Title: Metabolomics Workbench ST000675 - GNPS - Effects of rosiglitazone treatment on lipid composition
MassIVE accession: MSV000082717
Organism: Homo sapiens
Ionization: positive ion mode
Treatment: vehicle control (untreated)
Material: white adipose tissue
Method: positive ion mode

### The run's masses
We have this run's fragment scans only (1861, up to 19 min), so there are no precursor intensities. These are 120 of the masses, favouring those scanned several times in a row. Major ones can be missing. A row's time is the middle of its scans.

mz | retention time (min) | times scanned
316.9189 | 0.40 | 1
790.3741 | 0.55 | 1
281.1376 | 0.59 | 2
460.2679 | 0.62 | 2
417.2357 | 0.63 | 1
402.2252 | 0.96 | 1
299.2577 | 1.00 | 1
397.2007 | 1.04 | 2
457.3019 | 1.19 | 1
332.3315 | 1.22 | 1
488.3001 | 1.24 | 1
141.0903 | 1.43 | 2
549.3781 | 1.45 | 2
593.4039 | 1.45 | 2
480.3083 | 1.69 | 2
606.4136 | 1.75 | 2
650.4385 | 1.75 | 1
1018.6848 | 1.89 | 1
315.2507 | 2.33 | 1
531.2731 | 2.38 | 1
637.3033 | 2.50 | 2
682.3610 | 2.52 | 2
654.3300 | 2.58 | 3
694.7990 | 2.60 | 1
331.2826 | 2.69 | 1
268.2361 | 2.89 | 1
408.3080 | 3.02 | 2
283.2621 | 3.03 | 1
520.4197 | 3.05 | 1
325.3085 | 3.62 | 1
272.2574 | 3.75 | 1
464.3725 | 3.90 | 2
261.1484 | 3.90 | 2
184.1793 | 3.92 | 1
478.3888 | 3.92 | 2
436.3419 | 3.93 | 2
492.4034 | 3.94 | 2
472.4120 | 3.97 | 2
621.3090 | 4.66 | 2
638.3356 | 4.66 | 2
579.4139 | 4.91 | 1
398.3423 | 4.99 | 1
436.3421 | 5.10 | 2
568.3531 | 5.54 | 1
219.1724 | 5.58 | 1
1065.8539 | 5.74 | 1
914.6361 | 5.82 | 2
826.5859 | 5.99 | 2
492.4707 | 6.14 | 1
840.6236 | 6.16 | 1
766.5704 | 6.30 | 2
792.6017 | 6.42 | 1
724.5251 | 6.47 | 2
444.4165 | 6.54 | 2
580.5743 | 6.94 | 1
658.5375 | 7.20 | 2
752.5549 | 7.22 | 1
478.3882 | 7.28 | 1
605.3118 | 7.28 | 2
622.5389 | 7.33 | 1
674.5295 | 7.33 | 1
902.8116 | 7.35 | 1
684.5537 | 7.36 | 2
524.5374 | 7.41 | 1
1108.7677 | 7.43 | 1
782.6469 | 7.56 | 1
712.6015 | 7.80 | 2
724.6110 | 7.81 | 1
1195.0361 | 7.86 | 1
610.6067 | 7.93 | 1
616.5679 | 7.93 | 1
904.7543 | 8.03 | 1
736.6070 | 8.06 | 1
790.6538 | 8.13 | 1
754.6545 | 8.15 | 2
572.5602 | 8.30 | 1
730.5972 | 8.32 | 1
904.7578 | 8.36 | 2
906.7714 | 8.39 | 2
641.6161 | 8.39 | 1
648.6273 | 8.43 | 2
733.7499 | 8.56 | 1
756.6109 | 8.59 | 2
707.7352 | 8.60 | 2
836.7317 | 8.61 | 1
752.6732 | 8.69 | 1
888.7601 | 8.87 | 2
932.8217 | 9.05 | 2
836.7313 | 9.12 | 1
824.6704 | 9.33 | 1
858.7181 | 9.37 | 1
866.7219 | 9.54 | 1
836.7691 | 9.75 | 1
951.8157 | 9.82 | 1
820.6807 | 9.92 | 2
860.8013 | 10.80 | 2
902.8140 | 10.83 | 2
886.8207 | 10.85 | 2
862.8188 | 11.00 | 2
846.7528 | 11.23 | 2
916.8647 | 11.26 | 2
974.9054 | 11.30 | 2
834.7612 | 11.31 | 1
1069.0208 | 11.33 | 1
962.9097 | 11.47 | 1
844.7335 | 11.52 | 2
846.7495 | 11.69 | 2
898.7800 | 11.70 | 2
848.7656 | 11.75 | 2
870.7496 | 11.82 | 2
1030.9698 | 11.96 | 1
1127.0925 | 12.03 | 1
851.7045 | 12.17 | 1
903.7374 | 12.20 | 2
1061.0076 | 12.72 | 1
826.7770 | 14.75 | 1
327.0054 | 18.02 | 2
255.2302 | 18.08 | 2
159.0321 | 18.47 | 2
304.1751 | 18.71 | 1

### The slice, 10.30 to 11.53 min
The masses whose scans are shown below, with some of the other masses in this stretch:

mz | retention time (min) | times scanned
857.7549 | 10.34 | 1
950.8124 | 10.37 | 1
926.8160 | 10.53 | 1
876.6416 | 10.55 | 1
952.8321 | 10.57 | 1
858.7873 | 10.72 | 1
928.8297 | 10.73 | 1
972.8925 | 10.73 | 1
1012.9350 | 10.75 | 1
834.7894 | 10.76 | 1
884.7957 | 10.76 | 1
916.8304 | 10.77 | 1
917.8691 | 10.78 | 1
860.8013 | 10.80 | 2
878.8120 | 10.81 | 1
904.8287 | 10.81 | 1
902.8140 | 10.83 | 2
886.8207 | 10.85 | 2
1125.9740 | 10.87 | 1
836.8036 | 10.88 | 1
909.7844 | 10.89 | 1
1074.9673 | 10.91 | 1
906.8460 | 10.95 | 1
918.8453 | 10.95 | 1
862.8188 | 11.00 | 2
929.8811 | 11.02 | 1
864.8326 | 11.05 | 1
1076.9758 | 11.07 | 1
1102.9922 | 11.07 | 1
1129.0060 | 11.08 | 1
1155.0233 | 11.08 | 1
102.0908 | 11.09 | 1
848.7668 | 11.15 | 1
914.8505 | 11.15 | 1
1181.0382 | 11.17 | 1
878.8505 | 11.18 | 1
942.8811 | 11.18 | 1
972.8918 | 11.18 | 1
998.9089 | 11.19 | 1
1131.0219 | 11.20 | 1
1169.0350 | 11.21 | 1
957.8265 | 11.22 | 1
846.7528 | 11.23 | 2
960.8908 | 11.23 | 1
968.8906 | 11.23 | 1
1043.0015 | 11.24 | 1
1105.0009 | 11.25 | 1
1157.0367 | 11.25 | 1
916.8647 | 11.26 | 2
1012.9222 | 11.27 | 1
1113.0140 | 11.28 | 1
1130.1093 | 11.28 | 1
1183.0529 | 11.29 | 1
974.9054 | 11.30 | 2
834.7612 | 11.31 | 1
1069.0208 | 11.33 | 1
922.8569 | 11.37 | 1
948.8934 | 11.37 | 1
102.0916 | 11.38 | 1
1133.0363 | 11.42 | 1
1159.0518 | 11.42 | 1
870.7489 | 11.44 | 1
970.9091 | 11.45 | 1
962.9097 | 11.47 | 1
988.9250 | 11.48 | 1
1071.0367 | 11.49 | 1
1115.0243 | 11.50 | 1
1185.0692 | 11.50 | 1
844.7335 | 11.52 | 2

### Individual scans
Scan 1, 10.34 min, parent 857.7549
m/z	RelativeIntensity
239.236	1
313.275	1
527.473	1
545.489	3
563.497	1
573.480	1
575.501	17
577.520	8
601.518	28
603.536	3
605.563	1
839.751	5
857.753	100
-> Tentative composition C55H101O6+.
Peak formulas, by exact mass: 545.489 C36H65O3+; 575.501 C37H67O4+; 577.520 C37H69O4+; 601.518 C39H69O4+; 603.536 C39H71O4+; 839.751 C55H99O5+ (H2O lost); 857.753 C55H101O6+ precursor

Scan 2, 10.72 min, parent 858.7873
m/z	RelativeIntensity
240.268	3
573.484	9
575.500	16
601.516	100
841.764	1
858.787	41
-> Tentative composition C55H104NO5+.
Peak formulas, by exact mass: 573.484 C37H65O4+; 575.500 C37H67O4+; 601.516 C39H69O4+; 858.787 C55H104NO5+ precursor

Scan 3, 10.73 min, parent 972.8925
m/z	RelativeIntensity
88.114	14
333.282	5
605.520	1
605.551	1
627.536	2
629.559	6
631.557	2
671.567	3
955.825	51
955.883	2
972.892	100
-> Tentative composition C62H118NO6+.

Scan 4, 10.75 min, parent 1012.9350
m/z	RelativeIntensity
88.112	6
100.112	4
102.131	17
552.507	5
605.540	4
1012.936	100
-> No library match. Formula: undetermined. Small ions: 100.112 C6H14N+, 88.112 C5H14N+.

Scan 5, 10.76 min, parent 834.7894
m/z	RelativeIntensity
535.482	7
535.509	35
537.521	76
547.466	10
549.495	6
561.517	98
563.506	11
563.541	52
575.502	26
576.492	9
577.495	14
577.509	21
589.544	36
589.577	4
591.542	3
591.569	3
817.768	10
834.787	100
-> The ion is C53H104NO5+. Likely class: Glycerolipids.
Peak formulas, by exact mass: 535.509 C35H67O3+; 537.521 C35H69O3+; 563.506 C36H67O4+; 563.541 C37H71O3+; 577.509 C36H67NO4+•; 589.544 C38H71NO3+•; 817.768 C53H101O5+ (NH3 lost); 834.787 C53H104NO5+ precursor

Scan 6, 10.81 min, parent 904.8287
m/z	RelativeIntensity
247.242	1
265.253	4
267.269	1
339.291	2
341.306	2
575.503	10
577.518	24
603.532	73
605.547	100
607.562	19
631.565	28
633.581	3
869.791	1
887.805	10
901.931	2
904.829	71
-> triacylglycerol; TG 54:2; C57H106O6; [M+NH4]+.
Peak formulas, by exact mass: 265.253 C18H33O+; 575.503 C37H67O4+; 577.518 C37H69O4+; 603.532 C39H71O4+; 605.547 C39H73O4+; 607.562 C39H75O4+; 631.565 C41H75O4+; 887.805 C57H107O6+ (NH3 lost); 904.829 C57H110NO6+ precursor

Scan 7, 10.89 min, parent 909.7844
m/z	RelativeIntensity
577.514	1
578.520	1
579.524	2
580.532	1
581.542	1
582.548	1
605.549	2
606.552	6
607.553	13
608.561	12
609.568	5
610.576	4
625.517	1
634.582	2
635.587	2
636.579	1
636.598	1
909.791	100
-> Appears at about the same time as scan 6, and together they fit one molecule, C57H106O6, as [M+NH4]+ there and [M+Na]+ here. The ion is then C57H106NaO6+.

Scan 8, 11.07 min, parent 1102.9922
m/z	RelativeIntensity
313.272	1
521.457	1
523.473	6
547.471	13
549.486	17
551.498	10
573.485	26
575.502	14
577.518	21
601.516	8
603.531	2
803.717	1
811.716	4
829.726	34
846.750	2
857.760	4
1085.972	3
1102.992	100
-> Tentative composition C69H132NO8+.

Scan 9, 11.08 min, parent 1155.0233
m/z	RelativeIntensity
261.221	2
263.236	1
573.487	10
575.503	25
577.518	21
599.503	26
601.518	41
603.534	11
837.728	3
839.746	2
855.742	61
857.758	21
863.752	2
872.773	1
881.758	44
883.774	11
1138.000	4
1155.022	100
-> C73H136NO8+; most likely C73H132O8 as [M+NH4]+. No structure assigned.
Peak formulas, by exact mass: 837.728 C55H97O5+; 855.742 C55H99O6+; 857.758 C55H101O6+; 881.758 C57H101O6+; 883.774 C57H103O6+; 1138.000 C73H133O8+ (NH3 lost); 1155.022 C73H136NO8+ precursor
Structure candidates for C73H132O8 [M+NH4]+, most likely first: CCCCCC=CCC=CCCCCCCCC(=O)OCC(COC(=O)CCCCCCCC=CCC=CCCCCC)OC(=O)CCCCCCCC(CCCCCCCCC)OC(=O)CCCCCCCCCCCCCCC (22%); CCCCCC=CCC=CCCCCCCCC(=O)OCC(COC(=O)CCCCCCCC=CCC=CCCCCC)OC(=O)CCCCCC(CCCCCCCCCCC)OC(=O)CCCCCCCCCCCCCCC (18%); CCCCCC=CCC=CCCCCCCCC(=O)OCC(COC(=O)CCCCCCCC=CCC=CCCCCC)OC(=O)CCCC(CCCCCCCCCCCCC)OC(=O)CCCCCCCCCCCCCCC (13%); other (47%)

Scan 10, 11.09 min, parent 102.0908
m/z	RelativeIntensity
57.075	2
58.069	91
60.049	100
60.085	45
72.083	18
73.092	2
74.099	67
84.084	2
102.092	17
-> Tentative composition C5H12NO+.

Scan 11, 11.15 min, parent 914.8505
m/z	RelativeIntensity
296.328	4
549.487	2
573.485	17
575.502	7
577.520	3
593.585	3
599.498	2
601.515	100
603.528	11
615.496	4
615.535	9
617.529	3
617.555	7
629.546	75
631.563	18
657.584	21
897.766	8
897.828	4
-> Tentative composition C59H112NO5+.
Peak formulas, by exact mass: 573.485 C37H65O4+; 575.502 C37H67O4+; 601.515 C39H69O4+; 615.535 C40H71O4+; 629.546 C41H73O4+; 631.563 C41H75O4+; 657.584 C43H77O4+; 897.828 C59H109O5+ (NH3 lost)

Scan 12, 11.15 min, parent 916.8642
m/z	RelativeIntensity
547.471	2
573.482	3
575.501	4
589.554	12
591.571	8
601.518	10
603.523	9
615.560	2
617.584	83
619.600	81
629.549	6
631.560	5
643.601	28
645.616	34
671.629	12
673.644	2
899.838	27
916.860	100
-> Tentative composition C59H114NO5+.
Peak formulas, by exact mass: 575.501 C37H67O4+; 589.554 C39H73O3+; 591.571 C39H75O3+; 603.523 C38H69NO4+•; 617.584 C41H77O3+; 619.600 C41H79O3+; 631.560 C41H75O4+; 643.601 C43H79O3+; 645.616 C43H81O3+; 671.629 C45H83O3+; 899.838 C59H111O5+ (NH3 lost); 916.860 C59H114NO5+ precursor

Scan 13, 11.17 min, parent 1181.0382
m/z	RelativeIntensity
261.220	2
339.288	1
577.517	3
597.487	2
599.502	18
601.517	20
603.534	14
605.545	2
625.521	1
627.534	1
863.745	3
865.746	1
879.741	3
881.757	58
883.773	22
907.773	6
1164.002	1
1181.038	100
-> Tentative composition C75H138NO8+. Likely class: Glycerolipids.
Peak formulas, by exact mass: 863.745 C57H99O5+; 879.741 C57H99O6+; 881.757 C57H101O6+; 883.773 C57H103O6+; 907.773 C59H103O6+; 1181.038 C75H138NO8+ precursor

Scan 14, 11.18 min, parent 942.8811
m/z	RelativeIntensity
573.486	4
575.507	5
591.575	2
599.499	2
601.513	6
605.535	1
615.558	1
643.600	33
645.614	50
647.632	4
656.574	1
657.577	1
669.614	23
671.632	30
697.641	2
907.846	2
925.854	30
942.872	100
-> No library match. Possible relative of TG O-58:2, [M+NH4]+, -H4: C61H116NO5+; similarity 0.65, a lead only. Formula: undetermined. Precursor loses NH3 to 925.854.

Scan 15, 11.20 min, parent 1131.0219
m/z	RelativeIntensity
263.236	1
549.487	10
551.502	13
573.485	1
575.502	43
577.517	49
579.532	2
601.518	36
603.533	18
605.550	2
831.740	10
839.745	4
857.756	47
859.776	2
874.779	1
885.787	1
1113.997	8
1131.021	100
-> C71H136NO8+; most likely C71H132O8 as [M+NH4]+. No structure assigned. Some main peaks are unassigned, so the spectrum may be mixed.

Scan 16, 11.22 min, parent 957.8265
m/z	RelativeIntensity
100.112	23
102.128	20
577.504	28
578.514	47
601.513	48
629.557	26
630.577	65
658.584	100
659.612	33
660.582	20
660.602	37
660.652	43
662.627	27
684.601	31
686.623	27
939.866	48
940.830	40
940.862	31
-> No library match. Formula: undetermined. Small ions: 102.128 C6H16N+, 100.112 C6H14N+.

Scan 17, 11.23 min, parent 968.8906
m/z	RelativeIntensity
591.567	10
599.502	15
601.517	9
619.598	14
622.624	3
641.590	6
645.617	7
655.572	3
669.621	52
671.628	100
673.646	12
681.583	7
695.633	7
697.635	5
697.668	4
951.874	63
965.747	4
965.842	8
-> Tentative composition C63H118NO5+. This ion alone may not settle the call.
Peak formulas, by exact mass: 591.567 C39H75O3+; 599.502 C39H67O4+; 601.517 C39H69O4+; 619.598 C41H79O3+; 641.590 C43H77O3+; 645.617 C43H81O3+; 669.621 C45H81O3+; 671.628 C45H83O3+; 673.646 C45H85O3+; 695.633 C47H83O3+; 697.668 C44H89O5+; 951.874 C63H115O5+ (NH3 lost)

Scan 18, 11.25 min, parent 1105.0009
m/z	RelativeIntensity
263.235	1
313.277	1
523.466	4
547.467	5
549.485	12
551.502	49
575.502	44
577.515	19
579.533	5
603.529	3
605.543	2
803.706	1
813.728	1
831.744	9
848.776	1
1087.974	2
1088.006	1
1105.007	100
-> The ion is C69H134NO8+. Some main peaks are unassigned, so the spectrum may be mixed.

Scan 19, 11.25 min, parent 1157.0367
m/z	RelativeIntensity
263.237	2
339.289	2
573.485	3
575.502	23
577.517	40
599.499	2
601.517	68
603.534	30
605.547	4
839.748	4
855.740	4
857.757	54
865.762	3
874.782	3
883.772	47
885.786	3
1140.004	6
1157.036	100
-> C73H138NO8+; most likely C73H134O8 as [M+NH4]+. No structure assigned.

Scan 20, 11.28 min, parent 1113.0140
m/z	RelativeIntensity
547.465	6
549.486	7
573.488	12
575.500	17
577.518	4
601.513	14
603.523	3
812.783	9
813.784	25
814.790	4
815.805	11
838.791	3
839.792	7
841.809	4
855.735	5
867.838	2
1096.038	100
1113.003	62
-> Tentative composition C71H134NO7+. This ion alone may not settle the call. Some main peaks are unassigned, so the spectrum may be mixed.

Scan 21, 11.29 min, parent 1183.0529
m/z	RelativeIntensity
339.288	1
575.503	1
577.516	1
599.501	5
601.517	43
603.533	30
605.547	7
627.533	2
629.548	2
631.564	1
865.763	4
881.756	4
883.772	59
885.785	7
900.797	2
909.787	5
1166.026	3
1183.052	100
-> C75H140NO8+; most likely C75H136O8 as [M+NH4]+. No structure assigned.

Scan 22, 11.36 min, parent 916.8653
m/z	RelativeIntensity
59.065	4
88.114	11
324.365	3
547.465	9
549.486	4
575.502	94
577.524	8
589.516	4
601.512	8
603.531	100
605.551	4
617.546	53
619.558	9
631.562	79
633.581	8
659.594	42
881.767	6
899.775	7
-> Tentative composition C59H114NO5+. Likely class: Glycerolipids.
Peak formulas, by exact mass: 549.486 C35H65O4+; 575.502 C37H67O4+; 589.516 C38H69O4+; 603.531 C39H71O4+; 605.551 C39H73O4+; 617.546 C40H73O4+; 631.562 C41H75O4+; 633.581 C41H77O4+; 659.594 C43H79O4+

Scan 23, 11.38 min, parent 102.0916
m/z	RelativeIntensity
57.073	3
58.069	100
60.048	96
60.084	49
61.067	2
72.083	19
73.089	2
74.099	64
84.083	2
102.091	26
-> Tentative composition C5H12NO+.

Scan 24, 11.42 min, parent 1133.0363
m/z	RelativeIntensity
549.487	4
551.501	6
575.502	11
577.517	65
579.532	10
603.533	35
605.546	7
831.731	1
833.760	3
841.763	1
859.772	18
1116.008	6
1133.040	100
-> The ion is C71H138NO8+.

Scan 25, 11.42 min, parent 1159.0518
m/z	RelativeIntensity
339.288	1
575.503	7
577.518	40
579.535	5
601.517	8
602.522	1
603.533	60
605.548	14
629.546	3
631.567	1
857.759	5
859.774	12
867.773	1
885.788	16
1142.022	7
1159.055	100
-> The ion is C73H140NO8+.

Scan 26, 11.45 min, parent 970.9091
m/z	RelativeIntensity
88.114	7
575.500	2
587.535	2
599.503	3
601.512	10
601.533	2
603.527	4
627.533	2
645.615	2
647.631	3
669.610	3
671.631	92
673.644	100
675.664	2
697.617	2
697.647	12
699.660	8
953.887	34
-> Tentative composition C63H120NO5+.
Peak formulas, by exact mass: 671.631 C45H83O3+; 673.644 C45H85O3+; 697.647 C47H85O3+; 699.660 C47H87O3+; 953.887 C63H117O5+ (NH3 lost)

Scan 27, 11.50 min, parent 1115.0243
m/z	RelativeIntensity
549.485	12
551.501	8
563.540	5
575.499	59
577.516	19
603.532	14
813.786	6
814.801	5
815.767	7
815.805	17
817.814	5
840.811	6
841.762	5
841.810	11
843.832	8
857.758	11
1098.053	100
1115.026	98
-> Tentative composition C71H136NO7+. This ion alone may not settle the call. Some main peaks are unassigned, so the spectrum may be mixed.

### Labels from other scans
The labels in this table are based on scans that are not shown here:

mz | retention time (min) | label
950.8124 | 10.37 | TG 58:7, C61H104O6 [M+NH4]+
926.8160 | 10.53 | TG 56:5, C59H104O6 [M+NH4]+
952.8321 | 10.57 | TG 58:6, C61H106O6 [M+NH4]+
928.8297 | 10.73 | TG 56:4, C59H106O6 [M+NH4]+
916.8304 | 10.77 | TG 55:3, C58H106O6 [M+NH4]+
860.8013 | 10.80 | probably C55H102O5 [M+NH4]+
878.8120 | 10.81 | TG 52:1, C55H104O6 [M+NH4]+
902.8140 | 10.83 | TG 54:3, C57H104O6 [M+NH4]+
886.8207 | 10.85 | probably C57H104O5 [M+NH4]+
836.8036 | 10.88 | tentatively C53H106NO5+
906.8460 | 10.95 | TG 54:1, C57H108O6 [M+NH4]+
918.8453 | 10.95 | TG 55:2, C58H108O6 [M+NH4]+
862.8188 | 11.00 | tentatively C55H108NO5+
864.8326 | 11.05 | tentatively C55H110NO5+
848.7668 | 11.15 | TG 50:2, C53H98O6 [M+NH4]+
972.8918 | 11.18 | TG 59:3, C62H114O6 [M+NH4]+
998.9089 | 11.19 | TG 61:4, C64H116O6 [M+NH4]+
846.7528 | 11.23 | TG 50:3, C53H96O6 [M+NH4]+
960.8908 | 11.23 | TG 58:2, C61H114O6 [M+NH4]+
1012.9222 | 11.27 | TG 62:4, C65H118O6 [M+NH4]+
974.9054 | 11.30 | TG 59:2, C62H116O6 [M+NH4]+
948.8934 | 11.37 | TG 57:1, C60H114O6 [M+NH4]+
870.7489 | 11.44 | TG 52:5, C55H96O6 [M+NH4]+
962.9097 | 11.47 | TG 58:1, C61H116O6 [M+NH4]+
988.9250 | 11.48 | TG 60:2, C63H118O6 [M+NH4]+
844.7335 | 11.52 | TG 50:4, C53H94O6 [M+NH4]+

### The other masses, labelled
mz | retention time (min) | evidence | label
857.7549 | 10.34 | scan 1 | tentatively C55H101O6+
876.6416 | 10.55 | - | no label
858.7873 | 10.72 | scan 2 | tentatively C55H104NO5+
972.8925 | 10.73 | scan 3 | tentatively C62H118NO6+
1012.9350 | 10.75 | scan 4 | no label
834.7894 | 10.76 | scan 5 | C53H104NO5+
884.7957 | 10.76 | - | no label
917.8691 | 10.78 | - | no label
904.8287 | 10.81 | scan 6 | TG 54:2, C57H106O6 [M+NH4]+
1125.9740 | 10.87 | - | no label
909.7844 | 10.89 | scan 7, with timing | probably [M+Na]+ of the molecule that gives 904.8287 (TG 54:2)
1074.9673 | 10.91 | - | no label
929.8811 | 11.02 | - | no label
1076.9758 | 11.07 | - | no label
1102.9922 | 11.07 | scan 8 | tentatively C69H132NO8+
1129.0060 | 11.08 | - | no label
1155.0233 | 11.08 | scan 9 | probably C73H132O8 [M+NH4]+
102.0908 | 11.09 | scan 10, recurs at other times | tentatively C5H12NO+ (perhaps background, or a peak's tail)
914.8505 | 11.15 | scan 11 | tentatively C59H112NO5+
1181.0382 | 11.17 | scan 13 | tentatively C75H138NO8+
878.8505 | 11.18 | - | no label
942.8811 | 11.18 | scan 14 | no label
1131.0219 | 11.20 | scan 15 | probably C71H132O8 [M+NH4]+ (the spectrum may be mixed)
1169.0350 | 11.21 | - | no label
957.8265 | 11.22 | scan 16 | no label
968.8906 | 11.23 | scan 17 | tentatively C63H118NO5+
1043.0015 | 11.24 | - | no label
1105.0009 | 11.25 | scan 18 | probably C69H134NO8+ (the spectrum may be mixed)
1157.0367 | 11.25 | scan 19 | probably C73H134O8 [M+NH4]+
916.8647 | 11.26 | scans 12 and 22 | tentatively C59H114NO5+
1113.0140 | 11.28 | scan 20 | tentatively C71H134NO7+ (the spectrum may be mixed)
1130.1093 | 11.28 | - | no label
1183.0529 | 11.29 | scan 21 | probably C75H136O8 [M+NH4]+
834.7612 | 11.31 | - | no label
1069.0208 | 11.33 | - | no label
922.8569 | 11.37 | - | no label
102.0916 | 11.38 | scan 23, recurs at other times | tentatively C5H12NO+ (perhaps background, or a peak's tail)
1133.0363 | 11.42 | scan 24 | probably C71H138NO8+
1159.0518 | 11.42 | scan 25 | probably C73H140NO8+
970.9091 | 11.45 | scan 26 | tentatively C63H120NO5+
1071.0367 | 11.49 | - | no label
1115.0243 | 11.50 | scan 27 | tentatively C71H136NO7+ (the spectrum may be mixed)
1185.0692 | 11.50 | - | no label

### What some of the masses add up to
- At 10.81 min, 2 masses probably come from one molecule, TG 54:2 (C57H106O6): 904.8287 [M+NH4]+ and 909.7844 [M+Na]+.